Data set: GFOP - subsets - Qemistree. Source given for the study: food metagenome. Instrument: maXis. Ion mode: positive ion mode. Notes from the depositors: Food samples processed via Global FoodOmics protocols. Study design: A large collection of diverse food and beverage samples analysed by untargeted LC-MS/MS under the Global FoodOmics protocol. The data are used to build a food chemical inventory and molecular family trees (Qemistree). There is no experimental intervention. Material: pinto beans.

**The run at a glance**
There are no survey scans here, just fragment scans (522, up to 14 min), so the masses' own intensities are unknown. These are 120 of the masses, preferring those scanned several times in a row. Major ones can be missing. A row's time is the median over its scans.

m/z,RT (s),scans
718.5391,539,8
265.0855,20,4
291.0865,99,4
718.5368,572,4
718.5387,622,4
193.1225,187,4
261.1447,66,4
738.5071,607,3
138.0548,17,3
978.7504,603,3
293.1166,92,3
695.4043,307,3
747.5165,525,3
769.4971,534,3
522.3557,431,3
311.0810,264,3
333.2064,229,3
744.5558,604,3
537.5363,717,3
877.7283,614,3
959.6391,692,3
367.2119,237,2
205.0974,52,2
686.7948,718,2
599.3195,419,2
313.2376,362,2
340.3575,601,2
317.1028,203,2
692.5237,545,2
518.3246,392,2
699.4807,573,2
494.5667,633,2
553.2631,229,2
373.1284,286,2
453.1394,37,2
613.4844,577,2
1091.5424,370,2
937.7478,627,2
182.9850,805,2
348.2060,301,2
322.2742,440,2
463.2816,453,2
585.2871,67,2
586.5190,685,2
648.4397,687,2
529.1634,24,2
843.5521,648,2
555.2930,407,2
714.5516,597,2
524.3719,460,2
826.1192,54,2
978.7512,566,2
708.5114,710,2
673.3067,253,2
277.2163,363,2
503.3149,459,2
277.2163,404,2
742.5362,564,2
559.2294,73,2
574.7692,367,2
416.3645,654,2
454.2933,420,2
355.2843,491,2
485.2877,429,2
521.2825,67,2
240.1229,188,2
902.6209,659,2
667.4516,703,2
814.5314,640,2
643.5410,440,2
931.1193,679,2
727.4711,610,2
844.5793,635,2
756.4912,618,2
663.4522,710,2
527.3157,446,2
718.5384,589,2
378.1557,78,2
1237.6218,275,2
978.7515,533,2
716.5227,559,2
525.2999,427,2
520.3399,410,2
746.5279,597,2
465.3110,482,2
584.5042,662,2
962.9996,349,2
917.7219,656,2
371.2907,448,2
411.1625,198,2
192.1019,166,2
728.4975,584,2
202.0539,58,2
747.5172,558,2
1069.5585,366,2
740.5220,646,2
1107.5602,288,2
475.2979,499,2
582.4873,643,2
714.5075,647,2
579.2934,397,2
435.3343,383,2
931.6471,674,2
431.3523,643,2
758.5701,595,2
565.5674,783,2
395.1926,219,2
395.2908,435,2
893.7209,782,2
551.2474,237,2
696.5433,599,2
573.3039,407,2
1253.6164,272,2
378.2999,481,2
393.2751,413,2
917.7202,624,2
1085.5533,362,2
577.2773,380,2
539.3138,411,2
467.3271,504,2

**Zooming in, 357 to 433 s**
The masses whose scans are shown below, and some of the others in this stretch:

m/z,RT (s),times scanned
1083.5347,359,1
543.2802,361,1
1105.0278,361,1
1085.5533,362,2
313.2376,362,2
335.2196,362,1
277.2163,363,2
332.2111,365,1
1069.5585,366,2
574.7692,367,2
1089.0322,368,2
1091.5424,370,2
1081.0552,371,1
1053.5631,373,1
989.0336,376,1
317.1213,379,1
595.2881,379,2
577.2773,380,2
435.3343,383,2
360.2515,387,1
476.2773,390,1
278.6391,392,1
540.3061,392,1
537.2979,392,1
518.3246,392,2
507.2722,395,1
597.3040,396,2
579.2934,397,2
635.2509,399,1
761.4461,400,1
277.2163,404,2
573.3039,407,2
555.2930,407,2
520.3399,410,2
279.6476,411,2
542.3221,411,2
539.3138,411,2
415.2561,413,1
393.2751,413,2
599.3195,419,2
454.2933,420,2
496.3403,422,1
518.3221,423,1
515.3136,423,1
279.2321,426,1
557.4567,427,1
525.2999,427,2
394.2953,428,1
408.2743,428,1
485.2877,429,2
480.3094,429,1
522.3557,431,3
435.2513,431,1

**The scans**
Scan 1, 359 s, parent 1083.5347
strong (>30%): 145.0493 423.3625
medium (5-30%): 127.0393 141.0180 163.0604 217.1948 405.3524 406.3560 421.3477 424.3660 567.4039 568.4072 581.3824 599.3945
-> Likely formula C52H84O22 ([M+Na]+, ion C52H84NaO22+). This ion alone may not settle the call.
Assigned peaks:
m/z 127.0393 C6H7O3+
m/z 141.0180 C6H5O4+
m/z 145.0493 C6H9O4+
m/z 163.0604 C6H11O5+
m/z 217.1948 C16H25+
m/z 405.3524 C30H45+
m/z 421.3477 C30H45O+
m/z 423.3625 C30H47O+
m/z 599.3945 C36H55O7+

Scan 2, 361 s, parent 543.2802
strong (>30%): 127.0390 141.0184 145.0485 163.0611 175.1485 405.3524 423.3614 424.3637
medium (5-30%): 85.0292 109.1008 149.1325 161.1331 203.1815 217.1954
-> Tentative composition C27H43O11+. This spectrum alone may not be enough to confirm it.
Assigned peaks:
m/z 85.0292 C4H5O2+
m/z 109.1008 C8H13+
m/z 127.0390 C6H7O3+
m/z 141.0184 C6H5O4+
m/z 149.1325 C11H17+
m/z 161.1331 C12H17+
m/z 163.0611 C6H11O5+
m/z 175.1485 C13H19+
m/z 217.1954 C16H25+
Possible structures for C27H42O11 [M+H]+ (probability):
Cortolone-3-glucuronide, CC12CC(OC3OC(C(=O)O)C(O)C(O)C3O)CCC1CCC1C2C(=O)CC2(C)C1CCC2(O)C(O)CO, p=15%
CC12CCC(OC3OC(C(=O)O)C(O)C(O)C3O)CC1CCC1C2C(=O)CC2(C)C1CCC2(O)C(O)CO, p=9%
not listed, p=76%

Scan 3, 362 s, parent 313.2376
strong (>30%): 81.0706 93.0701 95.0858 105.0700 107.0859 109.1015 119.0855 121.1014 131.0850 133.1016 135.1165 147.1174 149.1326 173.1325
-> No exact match. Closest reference: Prostaglandin D1 Alcohol, CCCCCC(O)C=CC1C(=O)CC(O)C1CCCCCCCO ([M+H]+ 341.2686), shifted by -28.0313 (-C2H4). (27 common, 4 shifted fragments) Ion C18H33O4+, neutral C18H32O4. The scaffold is a hypothesis.
Assigned peaks:
m/z 81.0706 C6H9+
m/z 93.0701 C7H9+
m/z 95.0858 C7H11+
m/z 105.0700 C8H9+
m/z 107.0859 C8H11+
m/z 109.1015 C8H13+
m/z 119.0855 C9H11+
m/z 121.1014 C9H13+
m/z 131.0850 C10H11+
m/z 133.1016 C10H13+
m/z 135.1165 C10H15+
m/z 147.1174 C11H15+
m/z 149.1326 C11H17+

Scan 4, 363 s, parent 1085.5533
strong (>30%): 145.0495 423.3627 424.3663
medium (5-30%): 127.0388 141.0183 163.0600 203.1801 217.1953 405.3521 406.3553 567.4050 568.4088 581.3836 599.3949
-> [M+H]+ of C54H84O22; probably CC1=C(O)C(=O)CC(OC2CC(C)(C)CC3C4=CCC5C6(C)CCC(OC7OC(C(=O)O)C(O)C(O)C7OC7OC(CO)C(O)C(O)C7OC7OC(CO)C(O)C(O)C7O)C(C)(CO)C6CCC5(C)C4(C)CCC23C)O1 or a near isomer. Class: Prenol lipids.
Assigned peaks:
m/z 127.0388 C6H7O3+
m/z 141.0183 C6H5O4+
m/z 145.0495 C6H9O4+
m/z 163.0600 C6H11O5+
m/z 203.1801 C15H23+
m/z 217.1953 C16H25+
m/z 405.3521 C30H45+
m/z 423.3627 C30H47O+
m/z 599.3949 C36H55O7+

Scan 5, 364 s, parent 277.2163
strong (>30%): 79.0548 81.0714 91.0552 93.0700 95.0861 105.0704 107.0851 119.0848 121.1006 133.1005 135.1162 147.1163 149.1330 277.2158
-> Comes out with scan 3, and together they fit one molecule, C18H32O4, as [M+H]+ there and [M+H-2H2O]+ here. The ion is then C18H29O2+.
Assigned peaks:
m/z 79.0548 C6H7+
m/z 91.0552 C7H7+
m/z 93.0700 C7H9+
m/z 95.0861 C7H11+
m/z 105.0704 C8H9+
m/z 107.0851 C8H11+
m/z 119.0848 C9H11+
m/z 121.1006 C9H13+
m/z 133.1005 C10H13+
m/z 135.1162 C10H15+
m/z 147.1163 C11H15+
m/z 149.1330 C11H17+
m/z 277.2158 C18H29O2+ (precursor)

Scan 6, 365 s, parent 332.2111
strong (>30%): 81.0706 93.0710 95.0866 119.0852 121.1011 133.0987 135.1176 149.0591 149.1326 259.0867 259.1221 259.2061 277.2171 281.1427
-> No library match. No confident formula. By mass alone: 149.1326 C11H17+, 121.1011 C9H13+, 119.0852 C9H11+.

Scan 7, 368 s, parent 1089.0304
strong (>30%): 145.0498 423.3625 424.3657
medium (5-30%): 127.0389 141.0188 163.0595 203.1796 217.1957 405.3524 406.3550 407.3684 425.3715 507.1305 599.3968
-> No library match. No confident formula. By mass alone: 145.0498 C6H9O4+, 141.0188 C6H5O4+, 127.0389 C6H7O3+.

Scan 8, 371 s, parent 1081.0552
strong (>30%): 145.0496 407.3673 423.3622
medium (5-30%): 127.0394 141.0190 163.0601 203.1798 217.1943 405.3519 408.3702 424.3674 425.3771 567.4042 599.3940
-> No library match. No confident formula. By mass alone: 163.0601 C6H11O5+, 145.0496 C6H9O4+, 127.0394 C6H7O3+. Possible markers: 163.0601 (hexose oxonium).

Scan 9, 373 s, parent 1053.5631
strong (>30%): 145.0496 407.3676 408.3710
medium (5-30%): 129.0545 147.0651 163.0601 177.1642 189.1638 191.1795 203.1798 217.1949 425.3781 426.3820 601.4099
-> Tentatively CC1OC(OC2C(OC3C(OC4CCC5(C)C(CCC6(C)C5CC=C5C7CC(C)(C)CC(O)C7(C)CCC56C)C4(C)C)OC(C(=O)O)C(O)C3O)OC(CO)C(O)C2OC2OC(CO)C(O)C(O)C2O)C(O)C(O)C1O or a related isomer (C54H88O22, [M+H-2H2O]+).
Assigned peaks:
m/z 129.0545 C6H9O3+
m/z 145.0496 C6H9O4+
m/z 147.0651 C6H11O4+
m/z 163.0601 C6H11O5+
m/z 177.1642 C13H21+
m/z 189.1638 C14H21+
m/z 191.1795 C14H23+
m/z 203.1798 C15H23+
m/z 217.1949 C16H25+
m/z 407.3676 C30H47+
m/z 425.3781 C30H49O+
m/z 601.4099 C36H57O7+
Possible structures for C54H88O22 [M+H-2H2O]+ (probability):
CC1OC(OC2C(OC3C(OC4CCC5(C)C(CCC6(C)C5CC=C5C7CC(C)(C)CC(O)C7(C)CCC56C)C4(C)C)OC(C(=O)O)C(O)C3O)OC(CO)C(O)C2OC2OC(CO)C(O)C(O)C2O)C(O)C(O)C1O, p=8%
CC1OC(OC2C(OC3C(OC4CCC5(C)C(CCC6(C)C5CC=C5C7CC(C)(C)CC(OC8OC(CO)C(O)C(O)C8O)C7(C)CCC56C)C4(C)C)OC(C(=O)O)C(O)C3O)OC(CO)C(O)C2O)C(O)C(O)C1O, p=5%
not listed, p=87%

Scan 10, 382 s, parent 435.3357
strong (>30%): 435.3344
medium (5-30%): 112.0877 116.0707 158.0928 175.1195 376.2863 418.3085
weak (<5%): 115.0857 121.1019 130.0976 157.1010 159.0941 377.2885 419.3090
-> Likely formula C24H42N4O3 ([M+H]+, ion C24H43N4O3+). Class: Carboxylic acids and derivatives.
Assigned peaks:
m/z 112.0877 C5H10N3+
m/z 115.0857 C5H11N2O+
m/z 116.0707 C5H10NO2+
m/z 121.1019 C9H13+
m/z 130.0976 C5H12N3O+
m/z 157.1010 C12H13+
m/z 158.0928 C6H12N3O2+
m/z 175.1195 C6H15N4O2+
m/z 435.3344 C24H43N4O3+ (precursor)

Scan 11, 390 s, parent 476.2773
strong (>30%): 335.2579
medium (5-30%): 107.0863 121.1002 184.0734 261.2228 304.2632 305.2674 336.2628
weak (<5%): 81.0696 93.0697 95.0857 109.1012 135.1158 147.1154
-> Composition C23H43NO7P+; not identified further. Class: Glycerophospholipids.
Assigned peaks:
m/z 93.0697 C7H9+
m/z 95.0857 C7H11+
m/z 107.0863 C8H11+
m/z 184.0734 C5H15NO4P+
m/z 304.2632 C20H34NO+
m/z 335.2579 C21H35O3+

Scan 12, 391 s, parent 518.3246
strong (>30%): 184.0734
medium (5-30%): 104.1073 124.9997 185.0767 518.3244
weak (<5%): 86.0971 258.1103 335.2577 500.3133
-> LPC 18:3, C26H48NO7P, [M+H]+; lysophosphatidylcholine by its class-specific fragments. The chain is known only by its carbons and double bonds.
Assigned peaks:
m/z 104.1073 C5H14NO+
m/z 124.9997 C2H6O4P+
m/z 184.0734 C5H15NO4P+
m/z 500.3133 C26H47NO6P+ (H2O lost)
m/z 518.3244 C26H49NO7P+ (precursor)

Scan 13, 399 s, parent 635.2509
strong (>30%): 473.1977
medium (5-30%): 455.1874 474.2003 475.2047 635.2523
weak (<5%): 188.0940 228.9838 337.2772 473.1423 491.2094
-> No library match. No confident formula. Precursor loses C6H10O5 to 473.1977, C6H12O6 to 455.1874.

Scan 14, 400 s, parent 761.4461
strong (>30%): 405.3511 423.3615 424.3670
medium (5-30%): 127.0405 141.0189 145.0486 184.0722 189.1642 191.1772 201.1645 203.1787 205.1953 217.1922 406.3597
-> Tentative composition C42H65O12+.
Assigned peaks:
m/z 141.0189 C6H5O4+
m/z 189.1642 C14H21+
m/z 201.1645 C15H21+
m/z 203.1787 C15H23+
m/z 205.1953 C15H25+
m/z 405.3511 C30H45+
m/z 406.3597 C30H46+•
m/z 423.3615 C30H47O+

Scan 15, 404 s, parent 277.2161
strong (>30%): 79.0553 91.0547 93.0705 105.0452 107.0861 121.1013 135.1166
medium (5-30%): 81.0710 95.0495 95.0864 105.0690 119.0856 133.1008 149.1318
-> Composition C18H29O2+; not identified further. Class: Fatty Acyls. Possibly formed in the source.
Assigned peaks:
m/z 91.0547 C7H7+
m/z 93.0705 C7H9+
m/z 95.0495 C6H7O+
m/z 95.0864 C7H11+
m/z 105.0690 C8H9+
m/z 107.0861 C8H11+
m/z 119.0856 C9H11+
m/z 121.1013 C9H13+
m/z 133.1008 C10H13+
m/z 135.1166 C10H15+
m/z 149.1318 C11H17+

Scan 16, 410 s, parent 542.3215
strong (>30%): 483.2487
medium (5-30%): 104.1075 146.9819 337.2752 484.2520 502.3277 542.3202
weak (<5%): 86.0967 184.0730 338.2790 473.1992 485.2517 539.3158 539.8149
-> Likely formula C26H50NO7P ([M+Na]+, ion C26H50NNaO7P+). Class: Glycerophospholipids.
Assigned peaks:
m/z 86.0967 C5H12N+
m/z 104.1075 C5H14NO+
m/z 146.9819 C2H5NaO4P+
m/z 483.2487 C23H41NaO7P+ (C3H9N lost)

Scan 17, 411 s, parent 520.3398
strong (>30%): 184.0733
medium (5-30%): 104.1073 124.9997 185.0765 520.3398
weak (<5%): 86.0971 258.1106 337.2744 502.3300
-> Comes out with scan 16, and the two masses fit one molecule, C26H50NO7P, as [M+Na]+ there and [M+H]+ here. Level 3: LPC 18:2 | C26H50NO7P | [M+H]+. The chain is known only by its carbons and double bonds.
Assigned peaks:
m/z 104.1073 C5H14NO+
m/z 124.9997 C2H6O4P+
m/z 184.0733 C5H15NO4P+
m/z 502.3300 C26H49NO6P+ (H2O lost)
m/z 520.3398 C26H51NO7P+ (precursor)

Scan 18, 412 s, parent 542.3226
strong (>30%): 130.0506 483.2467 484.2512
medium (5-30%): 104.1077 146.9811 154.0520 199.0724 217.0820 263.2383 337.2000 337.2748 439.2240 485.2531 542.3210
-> Appears at about the same time as scan 17, and together they fit one molecule, C26H50NO7P, as [M+H]+ there and [M+Na]+ here. That would make the ion C26H50NNaO7P+.
Assigned peaks:
m/z 104.1077 C5H14NO+
m/z 130.0506 C5H8NO3+
m/z 146.9811 C2H5NaO4P+
m/z 337.2748 C21H37O3+
m/z 483.2467 C23H41NaO7P+ (C3H9N lost)
m/z 542.3210 C26H50NNaO7P+ (precursor)

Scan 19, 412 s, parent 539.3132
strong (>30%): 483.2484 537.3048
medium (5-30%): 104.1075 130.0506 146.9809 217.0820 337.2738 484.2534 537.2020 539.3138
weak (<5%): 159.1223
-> Tentative composition C29H48O7P+. This ion alone may not settle the call. Much of the strong signal is not assigned to this ion.

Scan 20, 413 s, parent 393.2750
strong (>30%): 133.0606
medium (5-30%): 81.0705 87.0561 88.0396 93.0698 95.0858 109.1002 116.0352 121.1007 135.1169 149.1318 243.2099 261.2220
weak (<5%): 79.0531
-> Likely formula C22H36N2O4 ([M+H]+, ion C22H37N2O4+). Class: Carboxylic acids and derivatives.
Assigned peaks:
m/z 81.0705 C6H9+
m/z 87.0561 C3H7N2O+
m/z 88.0396 C3H6NO2+
m/z 93.0698 C7H9+
m/z 95.0858 C7H11+
m/z 116.0352 C4H6NO3+
m/z 121.1007 C9H13+
m/z 133.0606 C4H9N2O3+
m/z 135.1169 C10H15+
m/z 149.1318 C11H17+
m/z 243.2099 C18H27+
m/z 261.2220 C18H29O+

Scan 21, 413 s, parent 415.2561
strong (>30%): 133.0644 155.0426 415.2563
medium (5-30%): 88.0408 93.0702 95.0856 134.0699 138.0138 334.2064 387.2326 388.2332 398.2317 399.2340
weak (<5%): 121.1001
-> Elutes with scan 20, and together they fit one molecule, C22H36N2O4, as [M+H]+ there and [M+Na]+ here. That would make the ion C22H36N2NaO4+.
Assigned peaks:
m/z 93.0702 C7H9+
m/z 95.0856 C7H11+
m/z 133.0644 C9H9O+
m/z 155.0426 C4H8N2NaO3+
m/z 398.2317 C22H33NNaO4+ (NH3 lost)
m/z 415.2563 C22H36N2NaO4+ (precursor)

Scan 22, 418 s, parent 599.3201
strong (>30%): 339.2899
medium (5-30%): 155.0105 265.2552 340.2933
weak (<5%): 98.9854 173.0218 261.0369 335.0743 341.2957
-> Likely formula C27H51O12P ([M+H]+, ion C27H52O12P+). Class: Glycerophospholipids.
Assigned peaks:
m/z 155.0105 C3H8O5P+
m/z 339.2899 C21H39O3+

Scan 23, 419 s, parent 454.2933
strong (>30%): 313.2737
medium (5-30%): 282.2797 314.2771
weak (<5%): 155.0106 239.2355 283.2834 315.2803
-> Level 3: LPE 16:0 | C21H44NO7P | [M+H]+.
Assigned peaks:
m/z 282.2797 C18H36NO+
m/z 313.2737 C19H37O3+

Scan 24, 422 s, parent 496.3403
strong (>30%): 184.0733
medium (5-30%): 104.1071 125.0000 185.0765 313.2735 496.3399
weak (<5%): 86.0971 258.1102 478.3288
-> Level 3: LPC 16:0 | C24H50NO7P | [M+H]+.
Assigned peaks:
m/z 104.1071 C5H14NO+
m/z 125.0000 C2H6O4P+
m/z 184.0733 C5H15NO4P+
m/z 313.2735 C19H37O3+
m/z 478.3288 C24H49NO6P+ (H2O lost)
m/z 496.3399 C24H51NO7P+ (precursor)

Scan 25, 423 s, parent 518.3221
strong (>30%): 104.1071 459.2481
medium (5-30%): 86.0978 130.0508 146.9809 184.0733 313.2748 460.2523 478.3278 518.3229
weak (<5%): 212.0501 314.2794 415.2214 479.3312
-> Appears at about the same time as scan 24, and the two masses fit one molecule, C24H50NO7P, as [M+H]+ there and [M+Na]+ here. [M+Na]+ of LPC 16:0, C24H50NO7P.
Assigned peaks:
m/z 104.1071 C5H14NO+
m/z 130.0508 C5H8NO3+
m/z 146.9809 C2H5NaO4P+
m/z 313.2748 C19H37O3+
m/z 459.2481 C21H41NaO7P+ (C3H9N lost)
m/z 518.3229 C24H50NNaO7P+ (precursor)

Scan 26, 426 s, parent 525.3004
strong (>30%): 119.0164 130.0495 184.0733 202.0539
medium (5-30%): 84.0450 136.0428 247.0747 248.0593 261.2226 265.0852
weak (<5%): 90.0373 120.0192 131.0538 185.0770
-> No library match. No confident formula. By mass alone: 130.0495 C5H8NO3+, 84.0450 C4H6NO+.

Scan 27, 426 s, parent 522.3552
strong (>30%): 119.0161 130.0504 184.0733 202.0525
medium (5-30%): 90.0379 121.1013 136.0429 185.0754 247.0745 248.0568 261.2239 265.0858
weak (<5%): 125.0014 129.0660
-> lysophosphatidylcholine; LPC 18:1; C26H52NO7P; [M+H]+.
Assigned peaks:
m/z 121.1013 C9H13+
m/z 130.0504 C5H8NO3+
m/z 184.0733 C5H15NO4P+

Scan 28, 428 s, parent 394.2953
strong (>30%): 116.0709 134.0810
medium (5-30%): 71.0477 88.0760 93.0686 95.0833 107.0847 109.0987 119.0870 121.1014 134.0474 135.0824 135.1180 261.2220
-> Composition C23H40NO4+; not identified further.
Assigned peaks:
m/z 88.0760 C4H10NO+
m/z 107.0847 C8H11+
m/z 116.0709 C5H10NO2+
m/z 121.1014 C9H13+
m/z 134.0810 C5H12NO3+
m/z 261.2220 C18H29O+

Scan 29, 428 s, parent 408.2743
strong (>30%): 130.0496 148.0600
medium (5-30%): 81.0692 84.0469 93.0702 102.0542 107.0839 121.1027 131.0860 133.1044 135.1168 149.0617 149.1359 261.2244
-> Likely formula C23H37NO5 ([M+H]+, ion C23H38NO5+). Class: Carboxylic acids and derivatives.
Assigned peaks:
m/z 81.0692 C6H9+
m/z 93.0702 C7H9+
m/z 102.0542 C4H8NO2+
m/z 130.0496 C5H8NO3+
m/z 131.0860 C10H11+
m/z 135.1168 C10H15+
m/z 148.0600 C5H10NO4+

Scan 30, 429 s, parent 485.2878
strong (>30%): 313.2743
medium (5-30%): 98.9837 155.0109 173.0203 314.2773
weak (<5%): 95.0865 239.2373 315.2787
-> Lipid LPG 16:0 (C22H45O9P, [M+H]+), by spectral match. The spectrum gives chain length, not branching or attachment site. Class: lysophosphatidylglycerol.
Assigned peaks:
m/z 155.0109 C3H8O5P+
m/z 173.0203 C3H10O6P+
m/z 239.2373 C16H31O+
m/z 313.2743 C19H37O3+

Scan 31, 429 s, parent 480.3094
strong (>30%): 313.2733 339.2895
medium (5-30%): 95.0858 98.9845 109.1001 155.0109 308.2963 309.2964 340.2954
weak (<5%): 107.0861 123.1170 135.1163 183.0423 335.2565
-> [M+H]+ of LPE 18:1, C23H46NO7P (rule-based lipid annotation). Double-bond position and branching are not determined.
Assigned peaks:
m/z 95.0858 C7H11+
m/z 98.9845 H4O4P+
m/z 107.0861 C8H11+
m/z 123.1170 C9H15+
m/z 135.1163 C10H15+
m/z 155.0109 C3H8O5P+
m/z 183.0423 C5H12O5P+
m/z 313.2733 C19H37O3+
m/z 339.2895 C21H39O3+

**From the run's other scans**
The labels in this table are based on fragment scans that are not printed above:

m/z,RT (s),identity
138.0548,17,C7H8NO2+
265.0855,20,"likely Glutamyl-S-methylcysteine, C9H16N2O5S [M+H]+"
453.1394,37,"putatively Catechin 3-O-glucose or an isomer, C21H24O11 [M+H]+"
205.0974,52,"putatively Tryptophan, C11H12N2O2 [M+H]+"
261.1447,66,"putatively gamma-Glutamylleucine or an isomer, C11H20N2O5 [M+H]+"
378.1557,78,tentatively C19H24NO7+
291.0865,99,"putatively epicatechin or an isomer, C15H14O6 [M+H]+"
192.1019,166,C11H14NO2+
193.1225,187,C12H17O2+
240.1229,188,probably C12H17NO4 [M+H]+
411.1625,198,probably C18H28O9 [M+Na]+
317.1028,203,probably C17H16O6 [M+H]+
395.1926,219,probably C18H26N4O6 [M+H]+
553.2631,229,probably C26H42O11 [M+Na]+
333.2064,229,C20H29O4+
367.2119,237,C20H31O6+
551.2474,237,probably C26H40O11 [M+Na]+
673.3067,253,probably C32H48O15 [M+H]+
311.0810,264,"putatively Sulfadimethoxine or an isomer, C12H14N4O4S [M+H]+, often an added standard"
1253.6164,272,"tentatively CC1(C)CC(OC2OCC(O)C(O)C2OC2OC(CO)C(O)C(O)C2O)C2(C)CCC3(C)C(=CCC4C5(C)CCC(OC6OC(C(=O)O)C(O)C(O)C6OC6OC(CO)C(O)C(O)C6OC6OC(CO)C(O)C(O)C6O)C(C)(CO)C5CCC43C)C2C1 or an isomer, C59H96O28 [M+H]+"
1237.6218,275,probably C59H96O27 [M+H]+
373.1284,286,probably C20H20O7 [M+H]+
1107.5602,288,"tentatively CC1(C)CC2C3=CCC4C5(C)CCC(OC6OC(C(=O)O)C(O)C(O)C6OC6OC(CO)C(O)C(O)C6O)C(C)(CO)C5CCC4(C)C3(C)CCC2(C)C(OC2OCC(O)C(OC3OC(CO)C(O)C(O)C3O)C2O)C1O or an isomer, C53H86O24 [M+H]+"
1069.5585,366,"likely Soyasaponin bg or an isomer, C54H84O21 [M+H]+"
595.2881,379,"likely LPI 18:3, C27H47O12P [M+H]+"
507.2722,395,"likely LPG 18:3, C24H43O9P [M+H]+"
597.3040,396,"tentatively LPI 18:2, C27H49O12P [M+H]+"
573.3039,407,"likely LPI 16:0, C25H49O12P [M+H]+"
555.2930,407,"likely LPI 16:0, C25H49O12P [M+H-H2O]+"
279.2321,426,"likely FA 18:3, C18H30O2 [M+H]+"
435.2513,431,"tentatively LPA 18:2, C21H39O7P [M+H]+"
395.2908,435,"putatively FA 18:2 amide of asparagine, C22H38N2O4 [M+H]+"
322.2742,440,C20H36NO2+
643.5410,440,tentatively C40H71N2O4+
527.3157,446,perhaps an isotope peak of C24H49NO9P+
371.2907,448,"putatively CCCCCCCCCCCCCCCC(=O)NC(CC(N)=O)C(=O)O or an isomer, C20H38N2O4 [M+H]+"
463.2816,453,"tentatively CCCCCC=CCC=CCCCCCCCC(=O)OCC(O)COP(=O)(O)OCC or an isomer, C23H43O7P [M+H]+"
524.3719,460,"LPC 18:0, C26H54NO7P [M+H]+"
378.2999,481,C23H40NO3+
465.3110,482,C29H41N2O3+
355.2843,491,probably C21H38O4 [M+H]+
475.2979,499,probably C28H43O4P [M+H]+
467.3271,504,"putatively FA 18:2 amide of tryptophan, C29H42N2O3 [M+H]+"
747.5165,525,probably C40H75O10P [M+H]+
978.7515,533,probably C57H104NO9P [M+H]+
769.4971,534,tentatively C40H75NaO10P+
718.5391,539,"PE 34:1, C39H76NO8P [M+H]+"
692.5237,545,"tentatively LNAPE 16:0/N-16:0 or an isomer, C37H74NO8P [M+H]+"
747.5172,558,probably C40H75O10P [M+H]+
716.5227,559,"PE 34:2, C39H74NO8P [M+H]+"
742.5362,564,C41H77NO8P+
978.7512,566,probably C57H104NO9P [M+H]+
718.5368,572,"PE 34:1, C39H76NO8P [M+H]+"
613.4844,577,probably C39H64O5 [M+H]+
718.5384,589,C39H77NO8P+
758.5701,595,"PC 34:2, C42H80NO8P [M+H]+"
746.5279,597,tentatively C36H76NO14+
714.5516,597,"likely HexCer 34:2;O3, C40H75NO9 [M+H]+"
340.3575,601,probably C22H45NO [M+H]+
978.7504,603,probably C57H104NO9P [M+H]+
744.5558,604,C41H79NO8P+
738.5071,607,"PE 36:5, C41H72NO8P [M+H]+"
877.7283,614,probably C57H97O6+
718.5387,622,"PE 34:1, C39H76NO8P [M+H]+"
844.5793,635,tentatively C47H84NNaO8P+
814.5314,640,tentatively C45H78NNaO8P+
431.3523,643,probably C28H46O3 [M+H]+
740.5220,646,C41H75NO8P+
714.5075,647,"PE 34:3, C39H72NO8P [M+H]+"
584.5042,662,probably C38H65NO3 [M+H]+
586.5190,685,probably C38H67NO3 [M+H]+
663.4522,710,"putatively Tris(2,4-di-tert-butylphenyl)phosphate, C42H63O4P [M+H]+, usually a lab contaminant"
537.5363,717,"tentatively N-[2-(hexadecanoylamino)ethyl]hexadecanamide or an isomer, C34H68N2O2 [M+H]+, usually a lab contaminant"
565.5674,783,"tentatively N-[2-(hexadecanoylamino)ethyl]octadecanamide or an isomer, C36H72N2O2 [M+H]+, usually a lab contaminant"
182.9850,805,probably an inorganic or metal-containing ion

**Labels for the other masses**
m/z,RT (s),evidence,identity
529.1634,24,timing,probably [2M+H]+ of the molecule that gives 265.0855 (likely Glutamyl-S-methylcysteine)
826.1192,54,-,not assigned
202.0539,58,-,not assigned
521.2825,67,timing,probably [2M+H]+ of the molecule that gives 261.1447 (putatively gamma-Glutamylleucine or an isomer)
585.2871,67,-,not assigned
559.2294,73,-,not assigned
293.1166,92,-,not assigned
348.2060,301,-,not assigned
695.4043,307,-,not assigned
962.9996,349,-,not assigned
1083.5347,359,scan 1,probably C52H84O22 [M+Na]+
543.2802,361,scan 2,tentatively C27H43O11+
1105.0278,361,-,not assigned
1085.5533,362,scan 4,"likely CC1=C(O)C(=O)CC(OC2CC(C)(C)CC3C4=CCC5C6(C)CCC(OC7OC(C(=O)O)C(O)C(O)C7OC7OC(CO)C(O)C(O)C7OC7OC(CO)C(O)C(O)C7O)C(C)(CO)C6CCC5(C)C4(C)CCC23C)O1 or an isomer, C54H84O22 [M+H]+"
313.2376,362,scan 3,probably C18H32O4 [M+H]+
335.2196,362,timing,probably [M+Na]+ of the molecule that gives 313.2376 (C18H32O4)
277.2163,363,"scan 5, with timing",probably [M+H-2H2O]+ of the molecule that gives 313.2376 (C18H32O4)
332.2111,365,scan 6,not assigned
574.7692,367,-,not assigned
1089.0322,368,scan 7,not assigned
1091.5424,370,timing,probably [M+Na]+ of the molecule that gives 1069.5585 (likely Soyasaponin bg or an isomer)
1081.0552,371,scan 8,not assigned
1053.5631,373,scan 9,"tentatively CC1OC(OC2C(OC3C(OC4CCC5(C)C(CCC6(C)C5CC=C5C7CC(C)(C)CC(O)C7(C)CCC56C)C4(C)C)OC(C(=O)O)C(O)C3O)OC(CO)C(O)C2OC2OC(CO)C(O)C(O)C2O)C(O)C(O)C1O or an isomer, C54H88O22 [M+H-2H2O]+"
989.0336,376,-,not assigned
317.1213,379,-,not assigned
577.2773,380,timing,probably [M+H-H2O]+ of the molecule that gives 595.2881 (likely LPI 18:3)
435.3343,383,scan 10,probably C24H42N4O3 [M+H]+
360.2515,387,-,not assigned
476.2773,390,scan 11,C23H43NO7P+
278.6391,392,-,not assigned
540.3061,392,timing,probably [M+Na]+ of the molecule that gives 518.3246 (LPC 18:3)
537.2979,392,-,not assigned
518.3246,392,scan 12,"LPC 18:3, C26H48NO7P [M+H]+"
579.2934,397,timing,probably [M+H-H2O]+ of the molecule that gives 597.3040 (tentatively LPI 18:2)
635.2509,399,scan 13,not assigned
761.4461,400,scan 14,tentatively C42H65O12+
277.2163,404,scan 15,C18H29O2+
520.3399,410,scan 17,"LPC 18:2, C26H50NO7P [M+H]+"
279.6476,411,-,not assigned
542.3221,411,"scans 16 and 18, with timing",probably [M+Na]+ of the molecule that gives 520.3399 (LPC 18:2)
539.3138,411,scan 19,tentatively C29H48O7P+ (the spectrum may be mixed)
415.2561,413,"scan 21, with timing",probably [M+Na]+ of the molecule that gives 393.2751 (C22H36N2O4)
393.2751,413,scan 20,probably C22H36N2O4 [M+H]+
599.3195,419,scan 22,probably C27H51O12P [M+H]+
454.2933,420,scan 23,"LPE 16:0, C21H44NO7P [M+H]+"
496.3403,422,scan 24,"LPC 16:0, C24H50NO7P [M+H]+"
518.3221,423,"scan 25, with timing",probably [M+Na]+ of the molecule that gives 496.3403 (LPC 16:0)
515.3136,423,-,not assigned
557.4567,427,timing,probably [2M+H]+ of the molecule that gives 279.2321 (likely FA 18:3)
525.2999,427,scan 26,not assigned
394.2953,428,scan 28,C23H40NO4+
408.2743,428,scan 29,probably C23H37NO5 [M+H]+
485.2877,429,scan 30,"putatively LPG 16:0, C22H45O9P [M+H]+"
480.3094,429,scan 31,"LPE 18:1, C23H46NO7P [M+H]+"
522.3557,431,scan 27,"LPC 18:1, C26H52NO7P [M+H]+"
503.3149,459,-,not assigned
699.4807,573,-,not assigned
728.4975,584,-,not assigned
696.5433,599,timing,probably [M+H-H2O]+ of the molecule that gives 714.5516 (likely HexCer 34:2;O3)
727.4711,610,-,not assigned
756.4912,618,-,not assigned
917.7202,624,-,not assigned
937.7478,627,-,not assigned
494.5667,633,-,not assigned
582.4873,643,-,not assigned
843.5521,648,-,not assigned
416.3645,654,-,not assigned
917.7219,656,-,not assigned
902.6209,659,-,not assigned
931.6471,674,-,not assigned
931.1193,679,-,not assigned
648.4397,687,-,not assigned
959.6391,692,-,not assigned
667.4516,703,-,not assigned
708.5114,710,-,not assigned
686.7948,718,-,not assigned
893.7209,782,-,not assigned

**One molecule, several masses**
- At 20 s, 2 masses probably come from one molecule, likely Glutamyl-S-methylcysteine (C9H16N2O5S): 265.0855 [M+H]+ and 529.1634 [2M+H]+.
- At 66 s, 2 masses probably come from one molecule, putatively gamma-Glutamylleucine or an isomer (C11H20N2O5): 261.1447 [M+H]+ and 521.2825 [2M+H]+.
- At 362 s, 3 masses probably come from one molecule, C18H32O4: 313.2376 [M+H]+, 335.2196 [M+Na]+ and 277.2163 [M+H-2H2O]+.
- At 366 s, 2 masses probably come from one molecule, likely Soyasaponin bg or an isomer (C54H84O21): 1069.5585 [M+H]+ and 1091.5424 [M+Na]+.
- At 379 s, 2 masses probably come from one molecule, likely LPI 18:3 (C27H47O12P): 595.2881 [M+H]+ and 577.2773 [M+H-H2O]+.
- At 392 s, 2 masses probably come from one molecule, LPC 18:3 (C26H48NO7P): 518.3246 [M+H]+ and 540.3061 [M+Na]+.
- At 396 s, 2 masses probably come from one molecule, tentatively LPI 18:2 (C27H49O12P): 597.3040 [M+H]+ and 579.2934 [M+H-H2O]+.
- At 410 s, 2 masses probably come from one molecule, LPC 18:2 (C26H50NO7P): 520.3399 [M+H]+ and 542.3221 [M+Na]+.
- At 413 s, 2 masses probably come from one molecule, C22H36N2O4: 393.2751 [M+H]+ and 415.2561 [M+Na]+.
- At 422 s, 2 masses probably come from one molecule, LPC 16:0 (C24H50NO7P): 496.3403 [M+H]+ and 518.3221 [M+Na]+.
- At 426 s, 2 masses probably come from one molecule, likely FA 18:3 (C18H30O2): 279.2321 [M+H]+ and 557.4567 [2M+H]+.
- At 597 s, 2 masses probably come from one molecule, likely HexCer 34:2;O3 (C40H75NO9): 714.5516 [M+H]+ and 696.5433 [M+H-H2O]+.